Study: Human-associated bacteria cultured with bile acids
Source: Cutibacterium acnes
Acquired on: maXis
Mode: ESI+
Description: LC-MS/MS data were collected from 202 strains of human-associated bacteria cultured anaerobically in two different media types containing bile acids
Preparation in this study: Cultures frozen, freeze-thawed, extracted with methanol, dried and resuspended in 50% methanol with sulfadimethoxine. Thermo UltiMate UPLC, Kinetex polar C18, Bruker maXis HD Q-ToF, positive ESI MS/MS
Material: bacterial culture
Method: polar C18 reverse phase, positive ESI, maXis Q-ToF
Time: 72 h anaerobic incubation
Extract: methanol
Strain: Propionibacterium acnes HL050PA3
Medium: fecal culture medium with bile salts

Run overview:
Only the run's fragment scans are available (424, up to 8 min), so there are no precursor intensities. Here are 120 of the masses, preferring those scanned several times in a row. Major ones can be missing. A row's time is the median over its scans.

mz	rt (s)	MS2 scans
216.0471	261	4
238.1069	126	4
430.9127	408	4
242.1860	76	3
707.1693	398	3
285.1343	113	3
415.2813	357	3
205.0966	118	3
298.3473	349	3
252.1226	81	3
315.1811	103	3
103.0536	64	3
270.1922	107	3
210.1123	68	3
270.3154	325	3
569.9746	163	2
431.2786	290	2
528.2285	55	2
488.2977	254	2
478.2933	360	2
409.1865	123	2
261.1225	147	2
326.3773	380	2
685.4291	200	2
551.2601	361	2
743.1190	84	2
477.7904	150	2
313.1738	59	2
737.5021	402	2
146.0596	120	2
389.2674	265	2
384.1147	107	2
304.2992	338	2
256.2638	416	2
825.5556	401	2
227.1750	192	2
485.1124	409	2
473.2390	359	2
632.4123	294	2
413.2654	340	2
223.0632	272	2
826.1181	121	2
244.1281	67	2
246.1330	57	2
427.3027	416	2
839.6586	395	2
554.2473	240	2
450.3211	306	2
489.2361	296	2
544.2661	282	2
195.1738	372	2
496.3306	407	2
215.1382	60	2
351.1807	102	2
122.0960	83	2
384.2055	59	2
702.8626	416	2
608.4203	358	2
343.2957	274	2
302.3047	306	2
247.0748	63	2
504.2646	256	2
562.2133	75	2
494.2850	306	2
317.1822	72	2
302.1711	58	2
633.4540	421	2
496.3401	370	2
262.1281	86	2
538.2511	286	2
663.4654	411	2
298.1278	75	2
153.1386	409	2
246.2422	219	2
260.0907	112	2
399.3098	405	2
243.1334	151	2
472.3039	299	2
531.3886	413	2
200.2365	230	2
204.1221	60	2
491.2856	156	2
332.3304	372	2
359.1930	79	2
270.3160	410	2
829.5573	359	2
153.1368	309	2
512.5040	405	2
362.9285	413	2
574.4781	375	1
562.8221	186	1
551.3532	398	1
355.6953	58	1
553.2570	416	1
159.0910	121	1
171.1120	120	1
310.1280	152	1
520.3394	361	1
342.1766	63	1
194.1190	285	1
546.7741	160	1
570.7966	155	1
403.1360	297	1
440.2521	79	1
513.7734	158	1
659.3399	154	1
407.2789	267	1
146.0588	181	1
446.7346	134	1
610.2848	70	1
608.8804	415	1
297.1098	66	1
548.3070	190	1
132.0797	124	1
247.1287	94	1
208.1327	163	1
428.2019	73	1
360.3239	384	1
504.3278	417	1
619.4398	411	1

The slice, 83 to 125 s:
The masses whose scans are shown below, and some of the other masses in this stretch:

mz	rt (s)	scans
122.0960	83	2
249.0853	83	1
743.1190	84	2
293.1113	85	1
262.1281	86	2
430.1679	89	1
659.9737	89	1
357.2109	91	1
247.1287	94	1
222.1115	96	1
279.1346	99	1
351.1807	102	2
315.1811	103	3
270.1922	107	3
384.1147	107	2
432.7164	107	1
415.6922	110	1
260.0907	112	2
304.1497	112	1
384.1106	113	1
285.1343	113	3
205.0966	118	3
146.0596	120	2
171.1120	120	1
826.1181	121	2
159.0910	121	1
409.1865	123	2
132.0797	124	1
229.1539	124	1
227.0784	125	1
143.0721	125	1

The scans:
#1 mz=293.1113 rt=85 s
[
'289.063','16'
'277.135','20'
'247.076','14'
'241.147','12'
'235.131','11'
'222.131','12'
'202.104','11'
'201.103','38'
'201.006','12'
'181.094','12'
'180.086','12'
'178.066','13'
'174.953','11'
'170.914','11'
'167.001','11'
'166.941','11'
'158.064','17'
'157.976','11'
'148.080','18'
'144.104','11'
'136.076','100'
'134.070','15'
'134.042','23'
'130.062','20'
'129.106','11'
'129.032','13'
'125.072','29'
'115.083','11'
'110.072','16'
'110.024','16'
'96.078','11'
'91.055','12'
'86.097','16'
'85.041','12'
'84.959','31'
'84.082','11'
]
Best ion formula, uncertain: C14H17N2O5+. This scan alone may not settle the call.

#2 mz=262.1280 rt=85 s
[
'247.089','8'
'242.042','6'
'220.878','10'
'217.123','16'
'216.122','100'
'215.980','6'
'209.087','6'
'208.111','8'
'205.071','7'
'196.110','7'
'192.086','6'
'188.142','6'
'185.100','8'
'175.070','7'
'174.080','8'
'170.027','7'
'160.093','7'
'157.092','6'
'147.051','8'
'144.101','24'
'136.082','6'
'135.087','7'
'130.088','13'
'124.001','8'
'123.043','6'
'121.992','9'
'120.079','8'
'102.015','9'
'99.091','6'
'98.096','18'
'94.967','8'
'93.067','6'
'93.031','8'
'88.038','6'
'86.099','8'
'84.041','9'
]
C11H20NO6+; most likely C11H19NO6 as [M+H]+. No structure assigned. Estimated probability 0.78. Class: Carboxylic acids and derivatives.
Fragment ions: m/z 98.096 C6H12N+; m/z 123.043 C7H7O2+; m/z 144.101 C7H14NO2+; m/z 192.086 C7H14NO5+ (loss of C4H6O); m/z 216.122 C10H18NO4+ (loss of CH2O2)

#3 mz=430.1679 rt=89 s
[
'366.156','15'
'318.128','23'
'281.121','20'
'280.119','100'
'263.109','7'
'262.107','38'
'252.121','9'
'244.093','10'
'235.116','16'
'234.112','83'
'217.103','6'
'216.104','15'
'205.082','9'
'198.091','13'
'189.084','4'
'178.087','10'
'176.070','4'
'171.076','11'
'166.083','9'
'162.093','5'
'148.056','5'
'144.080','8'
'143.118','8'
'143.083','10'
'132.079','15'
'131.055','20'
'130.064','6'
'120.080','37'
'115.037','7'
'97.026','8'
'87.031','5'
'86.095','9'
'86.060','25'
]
C19H28NO10+; most likely C19H27NO10 as [M+H]+. No structure assigned. Estimated probability 0.91.
Fragment ions: m/z 86.060 C4H8NO+; m/z 86.095 C5H12N+; m/z 120.080 C8H10N+; m/z 130.064 C9H8N+; m/z 144.080 C10H10N+; m/z 176.070 C10H10NO2+; m/z 198.091 C13H12NO+; m/z 234.112 C13H16NO3+; m/z 252.121 C13H18NO4+; m/z 262.107 C14H16NO4+; m/z 318.128 C14H22O8+•

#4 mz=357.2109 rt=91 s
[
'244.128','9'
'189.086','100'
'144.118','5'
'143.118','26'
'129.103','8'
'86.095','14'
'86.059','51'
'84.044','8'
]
Best ion formula, uncertain: C16H29N4O5+. This scan alone may not settle the call. Estimated probability 0.65.
Fragment ions: m/z 84.044 C4H6NO+; m/z 86.059 C4H8NO+; m/z 86.095 C5H12N+; m/z 189.086 C7H13N2O4+; m/z 244.128 C10H18N3O4+
Possible structures for C16H28N4O5 [M+H]+ (probability): Ile-Pro-Gln, CCC(C)C(N)C(=O)N1CCCC1C(=O)NC(CCC(N)=O)C(=O)O, p=0.24; Leu-Pro-Gln, CC(C)CC(N)C(=O)N1CCCC1C(=O)NC(CCC(N)=O)C(=O)O, p=0.13; other, p=0.63

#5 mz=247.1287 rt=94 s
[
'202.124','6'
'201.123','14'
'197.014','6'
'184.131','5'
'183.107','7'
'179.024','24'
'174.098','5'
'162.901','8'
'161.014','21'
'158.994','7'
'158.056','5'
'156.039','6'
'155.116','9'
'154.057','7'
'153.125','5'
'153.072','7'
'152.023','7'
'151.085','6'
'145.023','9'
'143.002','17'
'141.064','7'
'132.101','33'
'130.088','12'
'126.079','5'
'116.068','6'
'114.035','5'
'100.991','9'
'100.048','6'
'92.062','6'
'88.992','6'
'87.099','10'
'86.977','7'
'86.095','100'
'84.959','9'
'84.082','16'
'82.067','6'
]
C10H19N2O5+; most likely C10H18N2O5 as [M+H]+. No structure assigned. Estimated probability 0.80. Class: Carboxylic acids and derivatives.
Fragment ions: m/z 86.095 C5H12N+; m/z 132.101 C6H14NO2+; m/z 145.023 C4H5N2O4+; m/z 151.085 C8H11N2O+; m/z 201.123 C9H17N2O3+ (loss of CH2O2)

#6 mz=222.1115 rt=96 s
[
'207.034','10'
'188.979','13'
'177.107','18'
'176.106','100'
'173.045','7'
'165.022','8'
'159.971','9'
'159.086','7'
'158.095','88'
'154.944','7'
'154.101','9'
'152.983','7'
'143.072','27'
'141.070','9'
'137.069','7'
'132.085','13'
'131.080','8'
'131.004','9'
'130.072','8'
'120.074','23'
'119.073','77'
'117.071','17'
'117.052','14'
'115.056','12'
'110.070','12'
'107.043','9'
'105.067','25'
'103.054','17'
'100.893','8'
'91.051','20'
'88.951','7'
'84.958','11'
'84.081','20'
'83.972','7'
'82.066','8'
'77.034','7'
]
C12H16NO3+; most likely C12H15NO3 as [M+H]+. No structure assigned. Estimated probability 0.82.
Fragment ions: m/z 82.066 C5H8N+; m/z 84.081 C5H10N+; m/z 103.054 C8H7+; m/z 119.073 C8H9N+•; m/z 141.070 C11H9+; m/z 143.072 C10H9N+•; m/z 158.095 C11H12N+ (loss of CH2O2 + H2O); m/z 176.106 C11H14NO+ (loss of CH2O2)

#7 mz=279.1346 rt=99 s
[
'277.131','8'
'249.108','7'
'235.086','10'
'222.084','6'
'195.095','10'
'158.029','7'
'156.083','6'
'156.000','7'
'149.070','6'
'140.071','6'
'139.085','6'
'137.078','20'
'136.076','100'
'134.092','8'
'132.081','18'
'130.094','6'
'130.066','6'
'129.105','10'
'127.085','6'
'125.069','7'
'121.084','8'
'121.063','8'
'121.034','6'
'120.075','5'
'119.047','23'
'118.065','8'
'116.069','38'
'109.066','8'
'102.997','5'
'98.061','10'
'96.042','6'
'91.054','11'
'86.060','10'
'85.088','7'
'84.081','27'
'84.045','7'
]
Best ion formula, uncertain: C14H19N2O4+. Estimated probability 0.53. Class: Carboxylic acids and derivatives.
Fragment ions: m/z 84.045 C4H6NO+; m/z 84.081 C5H10N+; m/z 86.060 C4H8NO+; m/z 91.054 C7H7+; m/z 118.065 C8H8N+; m/z 127.085 C6H11N2O+; m/z 132.081 C9H10N+; m/z 136.076 C8H10NO+; m/z 149.070 C8H9N2O+

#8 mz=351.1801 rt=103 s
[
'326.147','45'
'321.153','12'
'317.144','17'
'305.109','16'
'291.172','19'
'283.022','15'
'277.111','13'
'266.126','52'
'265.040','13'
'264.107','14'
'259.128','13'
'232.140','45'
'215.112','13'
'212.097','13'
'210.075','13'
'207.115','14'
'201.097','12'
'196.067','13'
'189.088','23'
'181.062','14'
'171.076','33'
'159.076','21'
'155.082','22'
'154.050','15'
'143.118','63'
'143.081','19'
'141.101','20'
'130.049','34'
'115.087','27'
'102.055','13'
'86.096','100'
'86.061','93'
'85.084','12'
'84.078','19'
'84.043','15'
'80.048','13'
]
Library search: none. No confident formula. By mass alone: 171.076 C7H11N2O3+, 143.081 C6H11N2O2+, 130.049 C5H8NO3+, 115.087 C5H11N2O+, 102.055 C4H8NO2+, 86.096 C5H12N+, 80.048 C5H6N+. Often a marker: 86.096 (leucine or isoleucine immonium); isomers are possible.

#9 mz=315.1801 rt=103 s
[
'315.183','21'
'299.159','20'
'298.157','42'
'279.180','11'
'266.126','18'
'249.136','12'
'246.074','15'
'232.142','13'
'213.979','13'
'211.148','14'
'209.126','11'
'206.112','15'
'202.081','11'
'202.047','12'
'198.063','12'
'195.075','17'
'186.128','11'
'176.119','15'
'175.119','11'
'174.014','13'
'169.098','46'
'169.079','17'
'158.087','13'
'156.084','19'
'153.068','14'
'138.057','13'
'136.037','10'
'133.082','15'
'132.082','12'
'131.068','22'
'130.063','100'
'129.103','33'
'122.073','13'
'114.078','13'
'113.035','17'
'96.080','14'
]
Best ion formula, uncertain: C17H23N4O2+. This scan alone may not settle the call.

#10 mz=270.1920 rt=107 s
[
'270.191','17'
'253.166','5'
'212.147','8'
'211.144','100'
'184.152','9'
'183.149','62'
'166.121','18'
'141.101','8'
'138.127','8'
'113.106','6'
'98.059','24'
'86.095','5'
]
C12H24N5O2+; most likely C12H23N5O2 as [M+H]+. No structure assigned. Estimated probability 0.96. Class: Carboxylic acids and derivatives.
Fragment ions: m/z 86.095 C5H12N+; m/z 98.059 C5H8NO+; m/z 113.106 C6H13N2+; m/z 138.127 C9H16N+; m/z 141.101 C7H13N2O+; m/z 166.121 C10H16NO+; m/z 183.149 C10H19N2O+ (loss of C2H5N3O); m/z 253.166 C12H21N4O2+ (loss of NH3); m/z 270.191 C12H24N5O2+ (precursor)
Possible structures for C12H23N5O2 [M+H]+ (probability): cyclo(L-Leu-Arg), CC(C)CC1NC(=O)C(CCCNC(=N)N)NC1=O, p=0.44; CCC(C)C1NC(=O)C(CCCNC(=N)N)NC1=O (in silico), p=0.07; other, p=0.49

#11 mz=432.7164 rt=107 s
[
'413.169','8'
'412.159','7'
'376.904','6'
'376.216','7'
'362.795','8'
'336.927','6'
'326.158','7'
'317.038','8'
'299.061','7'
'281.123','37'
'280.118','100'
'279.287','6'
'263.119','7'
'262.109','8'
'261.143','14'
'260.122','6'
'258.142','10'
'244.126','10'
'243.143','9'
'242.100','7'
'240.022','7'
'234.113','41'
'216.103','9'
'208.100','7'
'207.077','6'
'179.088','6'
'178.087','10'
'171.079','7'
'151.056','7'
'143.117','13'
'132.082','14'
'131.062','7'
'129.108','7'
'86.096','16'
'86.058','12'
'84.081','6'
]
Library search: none. No confident formula. By mass alone: 86.096 C5H12N+, 84.081 C5H10N+. Often a marker: 86.096 (leucine or isoleucine immonium); isomers are possible.

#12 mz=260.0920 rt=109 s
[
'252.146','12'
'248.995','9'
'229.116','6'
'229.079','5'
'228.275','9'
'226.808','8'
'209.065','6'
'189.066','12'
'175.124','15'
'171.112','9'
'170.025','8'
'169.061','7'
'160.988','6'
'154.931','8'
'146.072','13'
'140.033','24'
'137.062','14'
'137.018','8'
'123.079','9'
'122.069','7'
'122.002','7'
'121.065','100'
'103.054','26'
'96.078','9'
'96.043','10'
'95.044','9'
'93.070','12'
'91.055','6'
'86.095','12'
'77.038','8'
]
C14H14NO4+; most likely C14H13NO4 as [M+H]+. No structure assigned. Estimated probability 0.78.
Fragment ions: m/z 77.038 C6H5+; m/z 91.055 C7H7+; m/z 93.070 C7H9+; m/z 96.043 C5H6NO+; m/z 103.054 C8H7+; m/z 121.065 C8H9O+; m/z 140.033 C6H6NO3+; m/z 146.072 C10H10O+•

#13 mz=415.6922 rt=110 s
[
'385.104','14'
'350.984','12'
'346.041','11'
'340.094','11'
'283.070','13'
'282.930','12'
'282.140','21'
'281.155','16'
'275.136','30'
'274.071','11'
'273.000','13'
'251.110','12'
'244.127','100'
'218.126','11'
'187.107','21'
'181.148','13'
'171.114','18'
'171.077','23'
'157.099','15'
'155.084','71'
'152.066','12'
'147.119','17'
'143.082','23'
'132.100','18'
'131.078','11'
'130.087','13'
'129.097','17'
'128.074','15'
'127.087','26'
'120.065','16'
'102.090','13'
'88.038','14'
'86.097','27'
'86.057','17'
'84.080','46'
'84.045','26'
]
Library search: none. No confident formula. By mass alone: 155.084 C12H11+, 127.087 C6H11N2O+, 120.065 C4H10NO3+, 86.097 C5H12N+, 84.080 C5H10N+, 84.045 C4H6NO+. Often a marker: 86.097 (leucine or isoleucine immonium), 84.080 (lysine or pipecolate immonium), 84.045 (glutamate or glutamine fragment); isomers are possible.

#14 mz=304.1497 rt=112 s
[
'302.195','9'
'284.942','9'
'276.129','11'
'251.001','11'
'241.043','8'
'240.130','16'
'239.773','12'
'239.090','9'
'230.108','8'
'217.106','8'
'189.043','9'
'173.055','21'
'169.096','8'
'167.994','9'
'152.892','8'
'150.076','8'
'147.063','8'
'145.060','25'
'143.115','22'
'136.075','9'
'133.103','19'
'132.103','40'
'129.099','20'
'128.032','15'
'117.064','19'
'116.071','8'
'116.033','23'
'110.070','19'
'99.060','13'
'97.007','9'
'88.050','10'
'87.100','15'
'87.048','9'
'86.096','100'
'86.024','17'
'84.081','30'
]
Best ion formula, uncertain: C12H22N3O6+. Estimated probability 0.55.
Fragment ions: m/z 84.081 C5H10N+; m/z 86.096 C5H12N+; m/z 110.070 C5H8N3+; m/z 116.033 C4H6NO3+; m/z 136.075 C8H10NO+; m/z 145.060 C5H9N2O3+; m/z 169.096 C8H13N2O2+; m/z 173.055 C6H9N2O4+; m/z 217.106 C10H17O5+ (loss of C2H5N3O)
Possible structures for C12H21N3O6 [M+H]+ (probability): Asp-Gly-Ile, CCC(C)C(NC(=O)CNC(=O)C(N)CC(=O)O)C(=O)O, p=0.15; Gly-Asp-Leu, CC(C)CC(NC(=O)C(CC(=O)O)NC(=O)CN)C(=O)O, p=0.10; Gly-Asp-Ile, CCC(C)C(NC(=O)C(CC(=O)O)NC(=O)CN)C(=O)O, p=0.07; Asp-Gly-Leu, CC(C)CC(NC(=O)CNC(=O)C(N)CC(=O)O)C(=O)O, p=0.05; other, p=0.63

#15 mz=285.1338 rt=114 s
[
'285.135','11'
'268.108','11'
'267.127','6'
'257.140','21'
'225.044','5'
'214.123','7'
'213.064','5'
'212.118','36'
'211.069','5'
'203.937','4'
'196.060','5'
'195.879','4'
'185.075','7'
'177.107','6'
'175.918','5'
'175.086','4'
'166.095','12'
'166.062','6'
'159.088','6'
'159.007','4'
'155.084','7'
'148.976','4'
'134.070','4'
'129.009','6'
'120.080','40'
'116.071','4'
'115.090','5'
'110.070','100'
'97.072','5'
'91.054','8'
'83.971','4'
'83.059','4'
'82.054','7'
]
[M+H]+ of C15H16N4O2; a weak lead is CYCLO(-HIS-PHE), O=C1NC(Cc2cnc[nH]2)C(=O)NC1Cc1ccccc1 or something close to it. Estimated probability 0.65. Class: Carboxylic acids and derivatives.
Fragment ions: m/z 91.054 C7H7+; m/z 110.070 C5H8N3+; m/z 120.080 C8H10N+; m/z 134.070 C7H8N3+; m/z 155.084 C12H11+; m/z 175.086 C10H11N2O+; m/z 212.118 C13H14N3+ (loss of C2H3NO2); m/z 213.064 C12H9N2O2+ (loss of C3H8N2); m/z 257.140 C14H17N4O+ (loss of CO); m/z 285.135 C15H17N4O2+ (precursor)

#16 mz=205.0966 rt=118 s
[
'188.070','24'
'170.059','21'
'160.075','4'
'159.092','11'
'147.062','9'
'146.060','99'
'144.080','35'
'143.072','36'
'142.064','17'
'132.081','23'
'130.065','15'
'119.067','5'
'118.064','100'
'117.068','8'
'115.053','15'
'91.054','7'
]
Level 2: Tryptophan | C11H12N2O2 | [M+H]+ | NC(Cc1c[nH]c2ccccc12)C(=O)O. (Indoles and derivatives).
Fragment ions: m/z 91.054 C7H7+; m/z 115.053 C9H7+ (loss of C2H6N2O2); m/z 118.064 C8H8N+ (piece *c1c[nH]c2ccccc12); m/z 130.065 C9H8N+ indolylmethyl (quinolinium); m/z 132.081 C9H10N+ (piece *Cc1c[nH]c2ccccc12); m/z 142.064 C10H8N+ (loss of CH5NO2); m/z 143.072 C10H9N+•; m/z 144.080 C10H10N+ (loss of CH3NO2); m/z 146.060 C9H8NO+ (loss of C2H5NO); m/z 170.059 C11H8NO+ (loss of H2O + NH3); m/z 188.070 C11H10NO2+ (loss of NH3)

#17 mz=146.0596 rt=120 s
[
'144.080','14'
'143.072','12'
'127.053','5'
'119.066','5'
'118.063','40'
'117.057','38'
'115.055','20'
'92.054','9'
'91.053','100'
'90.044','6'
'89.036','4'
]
Best ion formula, uncertain: C9H8NO+. Estimated probability 0.88. Class: Indoles and derivatives. This scan alone may not settle the call.
Fragment ions: m/z 91.053 C7H7+ (loss of C2HNO); m/z 117.057 C8H7N+•

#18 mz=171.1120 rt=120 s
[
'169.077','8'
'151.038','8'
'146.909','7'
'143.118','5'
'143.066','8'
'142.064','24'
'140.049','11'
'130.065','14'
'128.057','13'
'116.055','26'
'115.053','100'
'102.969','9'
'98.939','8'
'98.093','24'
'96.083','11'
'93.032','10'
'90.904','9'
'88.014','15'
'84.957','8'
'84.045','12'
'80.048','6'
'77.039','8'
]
Best ion formula, uncertain: C8H15N2O2+. Some main peaks are unassigned, so the spectrum may be mixed.

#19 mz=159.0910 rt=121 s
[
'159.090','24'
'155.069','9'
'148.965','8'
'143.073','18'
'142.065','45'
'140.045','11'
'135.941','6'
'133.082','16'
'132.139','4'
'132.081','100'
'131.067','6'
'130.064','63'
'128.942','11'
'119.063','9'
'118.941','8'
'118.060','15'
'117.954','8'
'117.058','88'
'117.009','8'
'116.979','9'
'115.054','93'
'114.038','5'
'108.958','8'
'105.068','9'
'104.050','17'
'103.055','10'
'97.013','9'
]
Composition C10H11N2+; not identified further. This scan alone may not settle the call.

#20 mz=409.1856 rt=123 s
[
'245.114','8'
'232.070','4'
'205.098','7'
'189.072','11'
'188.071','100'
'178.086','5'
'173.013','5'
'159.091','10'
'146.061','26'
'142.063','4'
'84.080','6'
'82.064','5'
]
Comes out with scan 16, and the two masses fit one molecule, C11H12N2O2, as [M+H]+ there and [2M+H]+ here. That would make the ion C22H25N4O4+.

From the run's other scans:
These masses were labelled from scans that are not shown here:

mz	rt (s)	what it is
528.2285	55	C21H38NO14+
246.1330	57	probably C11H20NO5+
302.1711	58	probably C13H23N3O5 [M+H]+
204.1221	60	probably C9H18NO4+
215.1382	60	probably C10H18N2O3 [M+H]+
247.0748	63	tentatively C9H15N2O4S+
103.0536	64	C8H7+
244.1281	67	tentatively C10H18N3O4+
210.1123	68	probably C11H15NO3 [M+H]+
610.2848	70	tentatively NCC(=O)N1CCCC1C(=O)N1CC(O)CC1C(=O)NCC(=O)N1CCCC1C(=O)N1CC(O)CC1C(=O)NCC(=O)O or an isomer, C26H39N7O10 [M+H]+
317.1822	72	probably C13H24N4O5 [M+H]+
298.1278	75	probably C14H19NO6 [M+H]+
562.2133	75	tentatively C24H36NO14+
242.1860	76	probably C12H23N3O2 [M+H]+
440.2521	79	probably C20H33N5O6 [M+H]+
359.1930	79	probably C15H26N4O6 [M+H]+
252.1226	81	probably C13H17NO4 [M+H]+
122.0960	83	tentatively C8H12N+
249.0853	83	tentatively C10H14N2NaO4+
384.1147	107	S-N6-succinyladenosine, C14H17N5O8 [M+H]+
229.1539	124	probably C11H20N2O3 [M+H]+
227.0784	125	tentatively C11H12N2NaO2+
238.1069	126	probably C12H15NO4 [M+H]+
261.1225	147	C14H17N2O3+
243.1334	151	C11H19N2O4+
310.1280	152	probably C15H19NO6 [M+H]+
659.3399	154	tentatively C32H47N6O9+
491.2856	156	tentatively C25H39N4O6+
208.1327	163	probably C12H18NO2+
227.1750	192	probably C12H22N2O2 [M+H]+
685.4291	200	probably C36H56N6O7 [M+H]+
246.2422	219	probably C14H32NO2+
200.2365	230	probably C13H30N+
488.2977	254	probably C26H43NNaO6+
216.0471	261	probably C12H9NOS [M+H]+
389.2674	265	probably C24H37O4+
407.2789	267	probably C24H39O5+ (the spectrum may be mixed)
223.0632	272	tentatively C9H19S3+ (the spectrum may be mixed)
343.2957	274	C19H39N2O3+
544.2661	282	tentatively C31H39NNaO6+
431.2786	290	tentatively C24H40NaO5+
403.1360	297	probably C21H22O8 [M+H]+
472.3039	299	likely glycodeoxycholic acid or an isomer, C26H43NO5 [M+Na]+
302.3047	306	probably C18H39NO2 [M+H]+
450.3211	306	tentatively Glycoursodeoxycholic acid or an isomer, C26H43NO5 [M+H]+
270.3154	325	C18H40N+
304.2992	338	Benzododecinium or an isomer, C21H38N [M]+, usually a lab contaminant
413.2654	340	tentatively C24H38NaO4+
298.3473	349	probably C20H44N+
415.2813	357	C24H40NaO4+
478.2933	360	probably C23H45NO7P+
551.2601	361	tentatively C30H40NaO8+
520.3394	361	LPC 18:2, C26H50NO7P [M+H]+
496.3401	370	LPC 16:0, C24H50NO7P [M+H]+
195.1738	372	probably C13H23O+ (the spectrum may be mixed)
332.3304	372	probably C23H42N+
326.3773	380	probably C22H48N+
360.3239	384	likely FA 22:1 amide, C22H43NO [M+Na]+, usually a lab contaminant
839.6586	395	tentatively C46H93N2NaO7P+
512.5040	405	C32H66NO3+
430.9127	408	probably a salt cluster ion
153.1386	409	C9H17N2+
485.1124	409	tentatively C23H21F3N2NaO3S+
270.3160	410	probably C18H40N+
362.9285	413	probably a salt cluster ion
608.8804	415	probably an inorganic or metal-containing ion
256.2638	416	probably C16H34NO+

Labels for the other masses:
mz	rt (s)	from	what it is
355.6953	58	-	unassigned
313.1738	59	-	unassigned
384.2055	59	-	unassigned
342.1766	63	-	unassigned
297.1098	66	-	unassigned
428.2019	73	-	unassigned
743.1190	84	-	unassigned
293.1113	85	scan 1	tentatively C14H17N2O5+
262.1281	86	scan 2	probably C11H19NO6 [M+H]+
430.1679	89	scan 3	probably C19H27NO10 [M+H]+
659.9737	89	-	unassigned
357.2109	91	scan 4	tentatively C16H29N4O5+
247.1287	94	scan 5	probably C10H18N2O5 [M+H]+
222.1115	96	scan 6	probably C12H15NO3 [M+H]+
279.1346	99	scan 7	tentatively C14H19N2O4+
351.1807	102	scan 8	unassigned
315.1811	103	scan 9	tentatively C17H23N4O2+
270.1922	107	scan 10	probably C12H23N5O2 [M+H]+
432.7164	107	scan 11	unassigned
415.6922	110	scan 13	unassigned
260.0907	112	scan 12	probably C14H13NO4 [M+H]+
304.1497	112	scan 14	tentatively C12H22N3O6+
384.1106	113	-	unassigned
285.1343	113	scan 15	tentatively CYCLO(-HIS-PHE) or an isomer, C15H16N4O2 [M+H]+
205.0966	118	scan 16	putatively Tryptophan, C11H12N2O2 [M+H]+
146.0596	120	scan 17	tentatively C9H8NO+
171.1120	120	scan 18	tentatively C8H15N2O2+ (the spectrum may be mixed)
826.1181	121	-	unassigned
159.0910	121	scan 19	probably C10H11N2+
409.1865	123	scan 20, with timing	probably [2M+H]+ of the molecule that gives 205.0966 (putatively Tryptophan)
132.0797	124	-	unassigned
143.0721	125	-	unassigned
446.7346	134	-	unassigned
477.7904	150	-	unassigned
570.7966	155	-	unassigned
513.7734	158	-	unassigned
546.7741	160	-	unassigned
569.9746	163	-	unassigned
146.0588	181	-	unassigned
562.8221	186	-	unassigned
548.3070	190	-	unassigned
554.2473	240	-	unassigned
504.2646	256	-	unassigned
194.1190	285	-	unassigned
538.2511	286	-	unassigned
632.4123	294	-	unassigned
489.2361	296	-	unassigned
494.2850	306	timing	probably [M+2Na-H]+ of the molecule that gives 450.3211 (tentatively Glycoursodeoxycholic acid or an isomer)
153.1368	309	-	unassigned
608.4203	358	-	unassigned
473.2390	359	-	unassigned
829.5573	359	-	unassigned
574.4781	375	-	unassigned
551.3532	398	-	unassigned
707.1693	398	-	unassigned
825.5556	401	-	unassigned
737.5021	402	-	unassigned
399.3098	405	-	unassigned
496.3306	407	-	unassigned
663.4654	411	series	probably an ethoxylated polymer, in a series 44.026 Da apart in neutral mass
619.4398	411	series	probably an ethoxylated polymer, in a series 44.026 Da apart in neutral mass
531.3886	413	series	probably an ethoxylated polymer, in a series 44.026 Da apart in neutral mass
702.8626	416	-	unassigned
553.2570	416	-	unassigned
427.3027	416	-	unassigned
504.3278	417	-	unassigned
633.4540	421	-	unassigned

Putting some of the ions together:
- At 118 s, 2 masses probably come from one molecule, putatively Tryptophan (C11H12N2O2): 205.0966 [M+H]+ and 409.1865 [2M+H]+.
- At 306 s, 2 masses probably come from one molecule, tentatively Glycoursodeoxycholic acid or an isomer (C26H43NO5): 450.3211 [M+H]+ and 494.2850 [M+2Na-H]+.